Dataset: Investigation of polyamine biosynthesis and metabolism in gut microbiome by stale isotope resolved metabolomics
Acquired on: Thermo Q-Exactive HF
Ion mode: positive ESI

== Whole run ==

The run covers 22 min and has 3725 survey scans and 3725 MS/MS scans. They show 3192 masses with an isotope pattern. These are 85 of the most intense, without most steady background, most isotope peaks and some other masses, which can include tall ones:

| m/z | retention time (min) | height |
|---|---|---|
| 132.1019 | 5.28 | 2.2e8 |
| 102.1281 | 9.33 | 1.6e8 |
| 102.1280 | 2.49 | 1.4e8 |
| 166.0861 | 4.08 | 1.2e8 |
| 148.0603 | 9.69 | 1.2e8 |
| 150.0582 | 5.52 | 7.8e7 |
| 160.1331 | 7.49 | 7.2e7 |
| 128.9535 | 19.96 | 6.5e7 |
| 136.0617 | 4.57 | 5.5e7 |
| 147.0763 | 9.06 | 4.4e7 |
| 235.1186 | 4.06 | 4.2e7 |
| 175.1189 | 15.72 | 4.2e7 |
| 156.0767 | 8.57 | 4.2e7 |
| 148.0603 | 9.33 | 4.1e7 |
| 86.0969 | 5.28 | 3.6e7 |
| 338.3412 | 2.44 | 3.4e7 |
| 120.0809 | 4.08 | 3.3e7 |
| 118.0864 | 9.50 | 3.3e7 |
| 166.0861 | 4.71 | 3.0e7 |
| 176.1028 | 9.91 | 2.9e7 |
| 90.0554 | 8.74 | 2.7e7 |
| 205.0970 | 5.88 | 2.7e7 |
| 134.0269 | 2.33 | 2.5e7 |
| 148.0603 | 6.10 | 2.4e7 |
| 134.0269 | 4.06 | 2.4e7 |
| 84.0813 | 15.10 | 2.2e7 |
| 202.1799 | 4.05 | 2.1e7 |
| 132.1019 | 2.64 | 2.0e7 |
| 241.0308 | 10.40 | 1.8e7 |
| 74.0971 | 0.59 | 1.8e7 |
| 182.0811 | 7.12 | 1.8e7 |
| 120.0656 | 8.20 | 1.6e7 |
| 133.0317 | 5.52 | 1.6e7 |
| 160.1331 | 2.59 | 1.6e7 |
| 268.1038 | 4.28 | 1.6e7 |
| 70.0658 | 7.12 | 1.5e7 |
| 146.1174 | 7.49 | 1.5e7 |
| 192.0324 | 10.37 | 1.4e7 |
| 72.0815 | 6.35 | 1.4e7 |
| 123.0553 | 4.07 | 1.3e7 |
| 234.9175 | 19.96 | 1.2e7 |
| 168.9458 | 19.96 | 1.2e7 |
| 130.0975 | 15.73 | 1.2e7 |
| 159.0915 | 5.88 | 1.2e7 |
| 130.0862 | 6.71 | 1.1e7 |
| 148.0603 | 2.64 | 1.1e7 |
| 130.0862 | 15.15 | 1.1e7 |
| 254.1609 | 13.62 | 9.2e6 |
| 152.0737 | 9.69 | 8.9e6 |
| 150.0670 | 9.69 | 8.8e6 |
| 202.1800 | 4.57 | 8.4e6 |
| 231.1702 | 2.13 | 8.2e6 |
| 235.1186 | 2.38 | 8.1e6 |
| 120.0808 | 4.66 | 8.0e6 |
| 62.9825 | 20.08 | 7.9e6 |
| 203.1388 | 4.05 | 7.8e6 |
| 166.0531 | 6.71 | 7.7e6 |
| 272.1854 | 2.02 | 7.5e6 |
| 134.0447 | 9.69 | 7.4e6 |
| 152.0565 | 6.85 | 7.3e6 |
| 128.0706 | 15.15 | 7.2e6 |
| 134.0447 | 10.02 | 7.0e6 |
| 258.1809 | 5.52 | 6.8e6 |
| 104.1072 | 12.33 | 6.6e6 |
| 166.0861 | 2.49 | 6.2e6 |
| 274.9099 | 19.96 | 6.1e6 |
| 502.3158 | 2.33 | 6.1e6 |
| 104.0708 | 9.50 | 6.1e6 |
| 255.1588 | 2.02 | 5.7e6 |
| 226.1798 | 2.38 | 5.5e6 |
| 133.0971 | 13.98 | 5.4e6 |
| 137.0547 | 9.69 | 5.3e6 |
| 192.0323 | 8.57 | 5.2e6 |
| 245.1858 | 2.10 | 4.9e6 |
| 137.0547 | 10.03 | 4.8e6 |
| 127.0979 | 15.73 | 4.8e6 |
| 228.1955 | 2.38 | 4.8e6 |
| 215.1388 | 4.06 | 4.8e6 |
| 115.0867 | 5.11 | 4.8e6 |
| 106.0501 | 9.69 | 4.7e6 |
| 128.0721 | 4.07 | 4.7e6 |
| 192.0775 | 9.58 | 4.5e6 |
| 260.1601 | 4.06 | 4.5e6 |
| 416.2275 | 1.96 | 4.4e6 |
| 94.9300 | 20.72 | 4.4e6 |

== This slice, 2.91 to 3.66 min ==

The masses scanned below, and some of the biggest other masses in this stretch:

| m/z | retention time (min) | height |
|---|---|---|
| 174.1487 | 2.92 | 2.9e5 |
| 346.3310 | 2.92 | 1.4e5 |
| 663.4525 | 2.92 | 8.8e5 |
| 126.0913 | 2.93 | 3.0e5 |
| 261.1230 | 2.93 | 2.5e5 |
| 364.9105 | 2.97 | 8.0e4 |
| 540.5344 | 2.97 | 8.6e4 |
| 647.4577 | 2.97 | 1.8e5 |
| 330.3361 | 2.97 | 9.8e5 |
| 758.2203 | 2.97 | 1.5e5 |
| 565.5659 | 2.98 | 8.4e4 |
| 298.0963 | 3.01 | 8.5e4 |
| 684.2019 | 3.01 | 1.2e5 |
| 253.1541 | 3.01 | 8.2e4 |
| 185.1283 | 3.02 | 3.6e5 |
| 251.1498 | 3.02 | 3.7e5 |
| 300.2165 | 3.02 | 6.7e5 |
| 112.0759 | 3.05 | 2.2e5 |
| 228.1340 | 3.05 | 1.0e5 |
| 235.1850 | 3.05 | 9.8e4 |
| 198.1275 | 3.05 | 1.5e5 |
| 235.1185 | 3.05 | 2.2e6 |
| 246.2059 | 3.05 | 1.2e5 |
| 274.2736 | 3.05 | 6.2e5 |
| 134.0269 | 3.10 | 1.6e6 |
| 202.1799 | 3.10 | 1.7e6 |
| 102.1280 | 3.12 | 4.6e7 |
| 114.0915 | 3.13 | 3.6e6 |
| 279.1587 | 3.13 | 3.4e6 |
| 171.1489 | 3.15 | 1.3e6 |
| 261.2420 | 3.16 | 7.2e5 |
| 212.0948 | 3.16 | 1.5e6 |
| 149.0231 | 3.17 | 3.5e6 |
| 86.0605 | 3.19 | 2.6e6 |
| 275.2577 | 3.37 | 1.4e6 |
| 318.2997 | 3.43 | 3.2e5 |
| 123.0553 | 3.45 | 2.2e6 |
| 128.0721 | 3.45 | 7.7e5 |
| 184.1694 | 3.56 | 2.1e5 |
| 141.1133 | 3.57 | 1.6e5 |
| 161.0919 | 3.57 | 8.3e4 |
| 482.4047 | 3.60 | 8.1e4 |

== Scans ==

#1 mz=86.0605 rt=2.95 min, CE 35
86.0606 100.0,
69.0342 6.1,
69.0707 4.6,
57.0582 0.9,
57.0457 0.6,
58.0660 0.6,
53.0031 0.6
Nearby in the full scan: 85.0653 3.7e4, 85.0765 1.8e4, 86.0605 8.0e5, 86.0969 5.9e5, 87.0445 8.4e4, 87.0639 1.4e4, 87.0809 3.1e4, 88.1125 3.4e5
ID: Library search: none. No formula scored well. Mass differences fit NH3 to 69.0342, CO to 58.0660.

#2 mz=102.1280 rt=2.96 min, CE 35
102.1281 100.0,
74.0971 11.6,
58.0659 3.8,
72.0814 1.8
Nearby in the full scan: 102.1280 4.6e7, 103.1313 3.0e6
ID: Likely Triethylamine, CCN(CC)CC (C6H15N, [M+H]+). Likely class: Organonitrogen compounds.
Peak assignments: m/z 102.1281 C6H16N+ (precursor); m/z 74.0971 C4H12N+ (C2H4 lost); m/z 72.0814 C4H10N+ (C2H6 lost); m/z 58.0659 C3H8N+ (C3H8 lost)
Structure candidates for C6H15N [M+H]+, most likely first: Triethylamine, CCN(CC)CC 0.77; not listed 0.23

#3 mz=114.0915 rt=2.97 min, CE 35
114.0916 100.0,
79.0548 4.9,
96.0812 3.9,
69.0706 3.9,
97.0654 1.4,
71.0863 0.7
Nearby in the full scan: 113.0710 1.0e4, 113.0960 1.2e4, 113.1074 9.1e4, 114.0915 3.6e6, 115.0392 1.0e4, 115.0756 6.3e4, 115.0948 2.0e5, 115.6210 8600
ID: Likely Caprolactam, OC1=NCCCCC1 (C6H11NO, [M+H]+).
Peak assignments: m/z 114.0916 C6H12NO+ (precursor); m/z 97.0654 C6H9O+ (NH3 lost); m/z 96.0812 C6H10N+ (H2O lost); m/z 79.0548 C6H7+ (H2O + NH3 lost); m/z 71.0863 C5H11+ (HNCO lost); m/z 69.0706 C5H9+ (CH3NO lost)
Structure candidates for C6H11NO [M+H]+, most likely first: Caprolactam, OC1=NCCCCC1 0.71; not listed 0.29

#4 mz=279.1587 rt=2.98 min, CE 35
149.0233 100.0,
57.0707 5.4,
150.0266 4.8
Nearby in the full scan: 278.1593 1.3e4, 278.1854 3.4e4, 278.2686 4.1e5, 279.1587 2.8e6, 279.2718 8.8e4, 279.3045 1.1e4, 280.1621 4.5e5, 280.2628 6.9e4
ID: [M+H]+ of C16H22O4; a weak lead is Dibutyl phthalate, CCCCOC(=O)c1ccccc1C(=O)OCCCC or something close to it. Likely class: Benzene and substituted derivatives.
Peak assignments: m/z 149.0233 C8H5O3+; m/z 57.0707 C4H9+

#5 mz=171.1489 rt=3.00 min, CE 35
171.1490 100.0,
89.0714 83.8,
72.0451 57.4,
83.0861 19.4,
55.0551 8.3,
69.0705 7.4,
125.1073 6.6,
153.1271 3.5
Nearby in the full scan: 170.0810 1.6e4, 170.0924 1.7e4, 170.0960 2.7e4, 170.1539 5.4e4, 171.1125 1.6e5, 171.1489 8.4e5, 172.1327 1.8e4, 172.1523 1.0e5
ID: C9H19N2O+; most likely C9H18N2O as [M+H]+. No structure assigned.
Peak assignments: m/z 171.1490 C9H19N2O+ (precursor); m/z 125.1073 C7H13N2+ (C2H6O lost); m/z 89.0714 C3H9N2O+ (C6H10 lost); m/z 83.0861 C6H11+ (C3H8N2O lost); m/z 72.0451 C3H6NO+ (C6H13N lost); m/z 69.0705 C5H9+; m/z 55.0551 C4H7+
Structure candidates for C9H18N2O [M+H]+, most likely first: 3-Cyclohexyl-1,1-dimethylurea, CN(C)C(=O)NC1CCCCC1 0.27; not listed 0.73

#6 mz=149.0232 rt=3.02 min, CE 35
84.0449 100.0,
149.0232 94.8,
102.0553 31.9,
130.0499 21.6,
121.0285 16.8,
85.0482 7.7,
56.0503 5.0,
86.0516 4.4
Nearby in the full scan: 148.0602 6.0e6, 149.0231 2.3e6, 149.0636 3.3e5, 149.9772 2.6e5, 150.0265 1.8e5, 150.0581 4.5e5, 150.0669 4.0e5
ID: Tentative composition C8H5O3+. Possibly formed in the source. Some main peaks are unassigned, so the spectrum may be mixed.

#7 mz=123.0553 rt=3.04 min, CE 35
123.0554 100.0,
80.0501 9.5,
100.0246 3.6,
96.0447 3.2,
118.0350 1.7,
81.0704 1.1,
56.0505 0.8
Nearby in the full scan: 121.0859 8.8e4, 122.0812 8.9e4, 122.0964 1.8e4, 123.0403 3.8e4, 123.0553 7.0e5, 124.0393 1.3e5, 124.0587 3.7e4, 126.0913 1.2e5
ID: Likely Nicotinamide, NC(=O)c1cccnc1 (C6H6N2O, [M+H]+).
Peak assignments: m/z 123.0554 C6H7N2O+ (precursor); m/z 96.0447 C5H6NO+ (HCN lost); m/z 80.0501 C5H6N+ (HNCO lost); m/z 56.0505 C3H6N+ (C3HNO lost)
Structure candidates for C6H6N2O [M+H]+, most likely first: Nicotinamide, NC(=O)c1cccnc1 0.90; Isonicotinamide, NC(=O)c1ccncc1 0.04; not listed 0.06

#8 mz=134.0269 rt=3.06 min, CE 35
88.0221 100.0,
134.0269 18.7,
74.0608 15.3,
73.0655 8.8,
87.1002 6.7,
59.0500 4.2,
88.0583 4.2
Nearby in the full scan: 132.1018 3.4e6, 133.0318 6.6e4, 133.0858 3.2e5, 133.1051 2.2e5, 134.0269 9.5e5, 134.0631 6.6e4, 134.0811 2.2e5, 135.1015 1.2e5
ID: Likely Thiazolidine-4-carboxylic acid, O=C(O)C1CSCN1 (C4H7NO2S, [M+H]+).
Peak assignments: m/z 134.0269 C4H8NO2S+ (precursor); m/z 88.0221 C3H6NS+ (CH2O2 lost); m/z 74.0608 C3H8NO+ (COS lost); m/z 59.0500 C3H7O+ (CHNOS lost)
Structure candidates for C4H7NO2S [M+H]+, most likely first: Thiazolidine-4-carboxylic acid, O=C(O)C1CSCN1 0.72; 3,4-dihydro-2H-1,3-thiazole-1-carboxylic acid, O=C(O)S1=CCNC1 0.06; 1,3-thiazolidin-4-yl formate, O=COC1CSCN1 0.03; not listed 0.19

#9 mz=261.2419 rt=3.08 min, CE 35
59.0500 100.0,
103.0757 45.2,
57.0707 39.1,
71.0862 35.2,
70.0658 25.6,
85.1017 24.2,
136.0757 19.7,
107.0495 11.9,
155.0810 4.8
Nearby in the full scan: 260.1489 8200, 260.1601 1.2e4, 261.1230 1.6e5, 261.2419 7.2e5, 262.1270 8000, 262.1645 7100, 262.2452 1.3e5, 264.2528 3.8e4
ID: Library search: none. No formula scored well. Low-mass fragments fit 103.0757 C5H11O2+, 85.1017 C6H13+, 71.0862 C5H11+.

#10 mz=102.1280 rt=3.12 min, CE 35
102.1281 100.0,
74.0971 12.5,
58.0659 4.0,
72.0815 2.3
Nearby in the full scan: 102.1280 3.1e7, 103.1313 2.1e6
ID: Likely Triethylamine, CCN(CC)CC (C6H15N, [M+H]+).
Peak assignments: m/z 102.1281 C6H16N+ (precursor); m/z 74.0971 C4H12N+ (C2H4 lost); m/z 72.0815 C4H10N+ (C2H6 lost); m/z 58.0659 C3H8N+ (C3H8 lost)
Structure candidates for C6H15N [M+H]+, most likely first: Triethylamine, CCN(CC)CC 0.77; not listed 0.23

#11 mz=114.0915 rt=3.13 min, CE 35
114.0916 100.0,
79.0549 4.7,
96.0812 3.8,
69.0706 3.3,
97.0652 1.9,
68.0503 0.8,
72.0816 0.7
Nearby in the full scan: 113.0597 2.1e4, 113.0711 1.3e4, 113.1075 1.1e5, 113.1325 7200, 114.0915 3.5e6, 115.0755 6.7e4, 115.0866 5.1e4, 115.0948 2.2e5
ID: Likely Caprolactam, OC1=NCCCCC1 (C6H11NO, [M+H]+).
Peak assignments: m/z 114.0916 C6H12NO+ (precursor); m/z 97.0652 C6H9O+ (NH3 lost); m/z 96.0812 C6H10N+ (H2O lost); m/z 79.0549 C6H7+ (H2O + NH3 lost); m/z 72.0816 C4H10N+ (C2H2O lost); m/z 69.0706 C5H9+ (CH3NO lost); m/z 68.0503 C4H6N+ (C2H6O lost)
Structure candidates for C6H11NO [M+H]+, most likely first: Caprolactam, OC1=NCCCCC1 0.72; not listed 0.28

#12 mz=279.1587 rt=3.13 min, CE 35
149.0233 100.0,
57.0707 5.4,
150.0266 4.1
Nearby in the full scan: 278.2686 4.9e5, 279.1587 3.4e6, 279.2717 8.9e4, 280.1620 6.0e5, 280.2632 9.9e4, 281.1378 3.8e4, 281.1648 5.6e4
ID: [M+H]+ of C16H22O4; a weak lead is Dibutyl phthalate, CCCCOC(=O)c1ccccc1C(=O)OCCCC or something close to it. Likely class: Benzene and substituted derivatives.
Peak assignments: m/z 149.0233 C8H5O3+; m/z 57.0707 C4H9+

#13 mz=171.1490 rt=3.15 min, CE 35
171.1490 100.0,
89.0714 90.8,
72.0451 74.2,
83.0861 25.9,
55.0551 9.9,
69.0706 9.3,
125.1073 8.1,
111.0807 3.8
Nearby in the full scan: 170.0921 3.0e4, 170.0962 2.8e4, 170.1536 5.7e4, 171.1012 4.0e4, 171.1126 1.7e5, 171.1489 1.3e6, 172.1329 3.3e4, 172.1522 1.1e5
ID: C9H19N2O+; most likely C9H18N2O as [M+H]+. No structure assigned.
Peak assignments: m/z 171.1490 C9H19N2O+ (precursor); m/z 125.1073 C7H13N2+ (C2H6O lost); m/z 111.0807 C7H11O+ (C2H8N2 lost); m/z 89.0714 C3H9N2O+ (C6H10 lost); m/z 83.0861 C6H11+ (C3H8N2O lost); m/z 72.0451 C3H6NO+ (C6H13N lost); m/z 69.0706 C5H9+; m/z 55.0551 C4H7+
Structure candidates for C9H18N2O [M+H]+, most likely first: 3-Cyclohexyl-1,1-dimethylurea, CN(C)C(=O)NC1CCCCC1 0.27; not listed 0.73

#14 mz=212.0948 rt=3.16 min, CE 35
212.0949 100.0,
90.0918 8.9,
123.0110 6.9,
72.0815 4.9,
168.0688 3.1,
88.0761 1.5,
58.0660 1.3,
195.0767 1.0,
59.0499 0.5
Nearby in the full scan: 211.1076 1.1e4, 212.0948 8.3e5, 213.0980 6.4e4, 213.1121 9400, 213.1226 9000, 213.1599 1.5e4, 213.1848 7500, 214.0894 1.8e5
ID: Composition C7H18NO4S+; not identified further.
Peak assignments: m/z 212.0949 C7H18NO4S+ (precursor); m/z 168.0688 C5H14NO3S+ (C2H4O lost); m/z 123.0110 C3H7O3S+ (C4H11NO lost); m/z 90.0918 C4H12NO+; m/z 88.0761 C4H10NO+; m/z 72.0815 C4H10N+; m/z 59.0499 C3H7O+; m/z 58.0660 C3H8N+

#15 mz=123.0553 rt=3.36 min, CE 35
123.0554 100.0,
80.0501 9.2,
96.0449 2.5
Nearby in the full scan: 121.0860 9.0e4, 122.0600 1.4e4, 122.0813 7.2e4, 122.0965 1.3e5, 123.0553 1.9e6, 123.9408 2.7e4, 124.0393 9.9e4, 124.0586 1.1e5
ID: Likely Nicotinamide, NC(=O)c1cccnc1 (C6H6N2O, [M+H]+). Likely class: Pyridines and derivatives.
Peak assignments: m/z 123.0554 C6H7N2O+ (precursor); m/z 96.0449 C5H6NO+ (HCN lost); m/z 80.0501 C5H6N+ (HNCO lost)
Structure candidates for C6H6N2O [M+H]+, most likely first: Nicotinamide, NC(=O)c1cccnc1 0.89; Isonicotinamide, NC(=O)c1ccncc1 0.08; not listed 0.03

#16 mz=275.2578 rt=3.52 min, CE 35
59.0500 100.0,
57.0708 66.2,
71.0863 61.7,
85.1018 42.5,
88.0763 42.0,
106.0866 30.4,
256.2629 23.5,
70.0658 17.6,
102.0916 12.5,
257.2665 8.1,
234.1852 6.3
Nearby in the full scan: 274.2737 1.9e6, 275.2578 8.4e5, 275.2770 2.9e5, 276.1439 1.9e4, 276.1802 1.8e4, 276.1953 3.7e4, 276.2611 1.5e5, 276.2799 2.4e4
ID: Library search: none. No formula scored well. Low-mass fragments fit 85.1018 C6H13+.

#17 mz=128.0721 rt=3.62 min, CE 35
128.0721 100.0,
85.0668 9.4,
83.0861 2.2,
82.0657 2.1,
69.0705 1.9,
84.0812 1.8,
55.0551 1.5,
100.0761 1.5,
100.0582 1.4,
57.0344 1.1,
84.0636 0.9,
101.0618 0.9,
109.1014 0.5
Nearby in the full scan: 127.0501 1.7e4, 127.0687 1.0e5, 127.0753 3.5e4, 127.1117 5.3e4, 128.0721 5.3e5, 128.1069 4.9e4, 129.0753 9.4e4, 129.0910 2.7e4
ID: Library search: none. No formula scored well. Mass differences fit HNCO to 85.0668. Low-mass fragments fit 100.0761 C5H10NO+, 84.0812 C5H10N+, 82.0657 C5H8N+, 69.0705 C5H9+. Commonly read as 84.0812 (lysine or pipecolate immonium), though other structures fit.

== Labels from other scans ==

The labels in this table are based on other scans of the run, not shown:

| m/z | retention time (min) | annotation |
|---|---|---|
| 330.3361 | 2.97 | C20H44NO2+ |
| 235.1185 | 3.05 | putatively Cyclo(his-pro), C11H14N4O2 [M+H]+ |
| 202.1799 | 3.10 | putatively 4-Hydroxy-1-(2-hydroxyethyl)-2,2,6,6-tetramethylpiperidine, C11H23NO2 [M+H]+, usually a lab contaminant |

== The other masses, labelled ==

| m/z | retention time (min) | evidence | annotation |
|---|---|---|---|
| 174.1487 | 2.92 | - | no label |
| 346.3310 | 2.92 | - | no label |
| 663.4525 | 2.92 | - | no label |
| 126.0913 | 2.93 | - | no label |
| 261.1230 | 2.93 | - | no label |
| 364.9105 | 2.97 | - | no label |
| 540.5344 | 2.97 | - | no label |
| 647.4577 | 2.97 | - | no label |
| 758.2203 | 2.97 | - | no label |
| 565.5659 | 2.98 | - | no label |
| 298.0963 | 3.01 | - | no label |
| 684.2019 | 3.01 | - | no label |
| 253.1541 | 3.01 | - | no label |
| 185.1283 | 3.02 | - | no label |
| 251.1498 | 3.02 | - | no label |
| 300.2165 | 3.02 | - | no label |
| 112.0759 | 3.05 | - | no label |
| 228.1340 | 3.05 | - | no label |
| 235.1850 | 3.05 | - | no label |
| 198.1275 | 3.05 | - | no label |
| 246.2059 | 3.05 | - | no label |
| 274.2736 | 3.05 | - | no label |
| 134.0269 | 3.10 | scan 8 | likely Thiazolidine-4-carboxylic acid, C4H7NO2S [M+H]+ |
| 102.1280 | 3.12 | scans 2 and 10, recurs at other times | likely Triethylamine, C6H15N [M+H]+, usually a lab contaminant (perhaps background, or a peak's tail) |
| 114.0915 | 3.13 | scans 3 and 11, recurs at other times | likely Caprolactam, C6H11NO [M+H]+, usually a lab contaminant (perhaps background, or a peak's tail) |
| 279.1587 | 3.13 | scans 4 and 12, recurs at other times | tentatively Dibutyl phthalate or an isomer, C16H22O4 [M+H]+, usually a lab contaminant (perhaps background, or a peak's tail) |
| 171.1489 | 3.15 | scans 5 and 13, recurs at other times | probably C9H18N2O [M+H]+ (perhaps background, or a peak's tail) |
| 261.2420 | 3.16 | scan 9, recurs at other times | no label (perhaps background, or a peak's tail) |
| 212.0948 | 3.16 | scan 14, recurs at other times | C7H18NO4S+ (perhaps background, or a peak's tail) |
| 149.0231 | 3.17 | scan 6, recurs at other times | tentatively C8H5O3+ (the spectrum may be mixed) (perhaps background, or a peak's tail) |
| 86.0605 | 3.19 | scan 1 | no label |
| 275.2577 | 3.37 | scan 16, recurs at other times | no label (perhaps background, or a peak's tail) |
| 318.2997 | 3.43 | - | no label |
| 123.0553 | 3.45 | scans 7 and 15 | likely Nicotinamide, C6H6N2O [M+H]+ |
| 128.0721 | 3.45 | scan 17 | no label |
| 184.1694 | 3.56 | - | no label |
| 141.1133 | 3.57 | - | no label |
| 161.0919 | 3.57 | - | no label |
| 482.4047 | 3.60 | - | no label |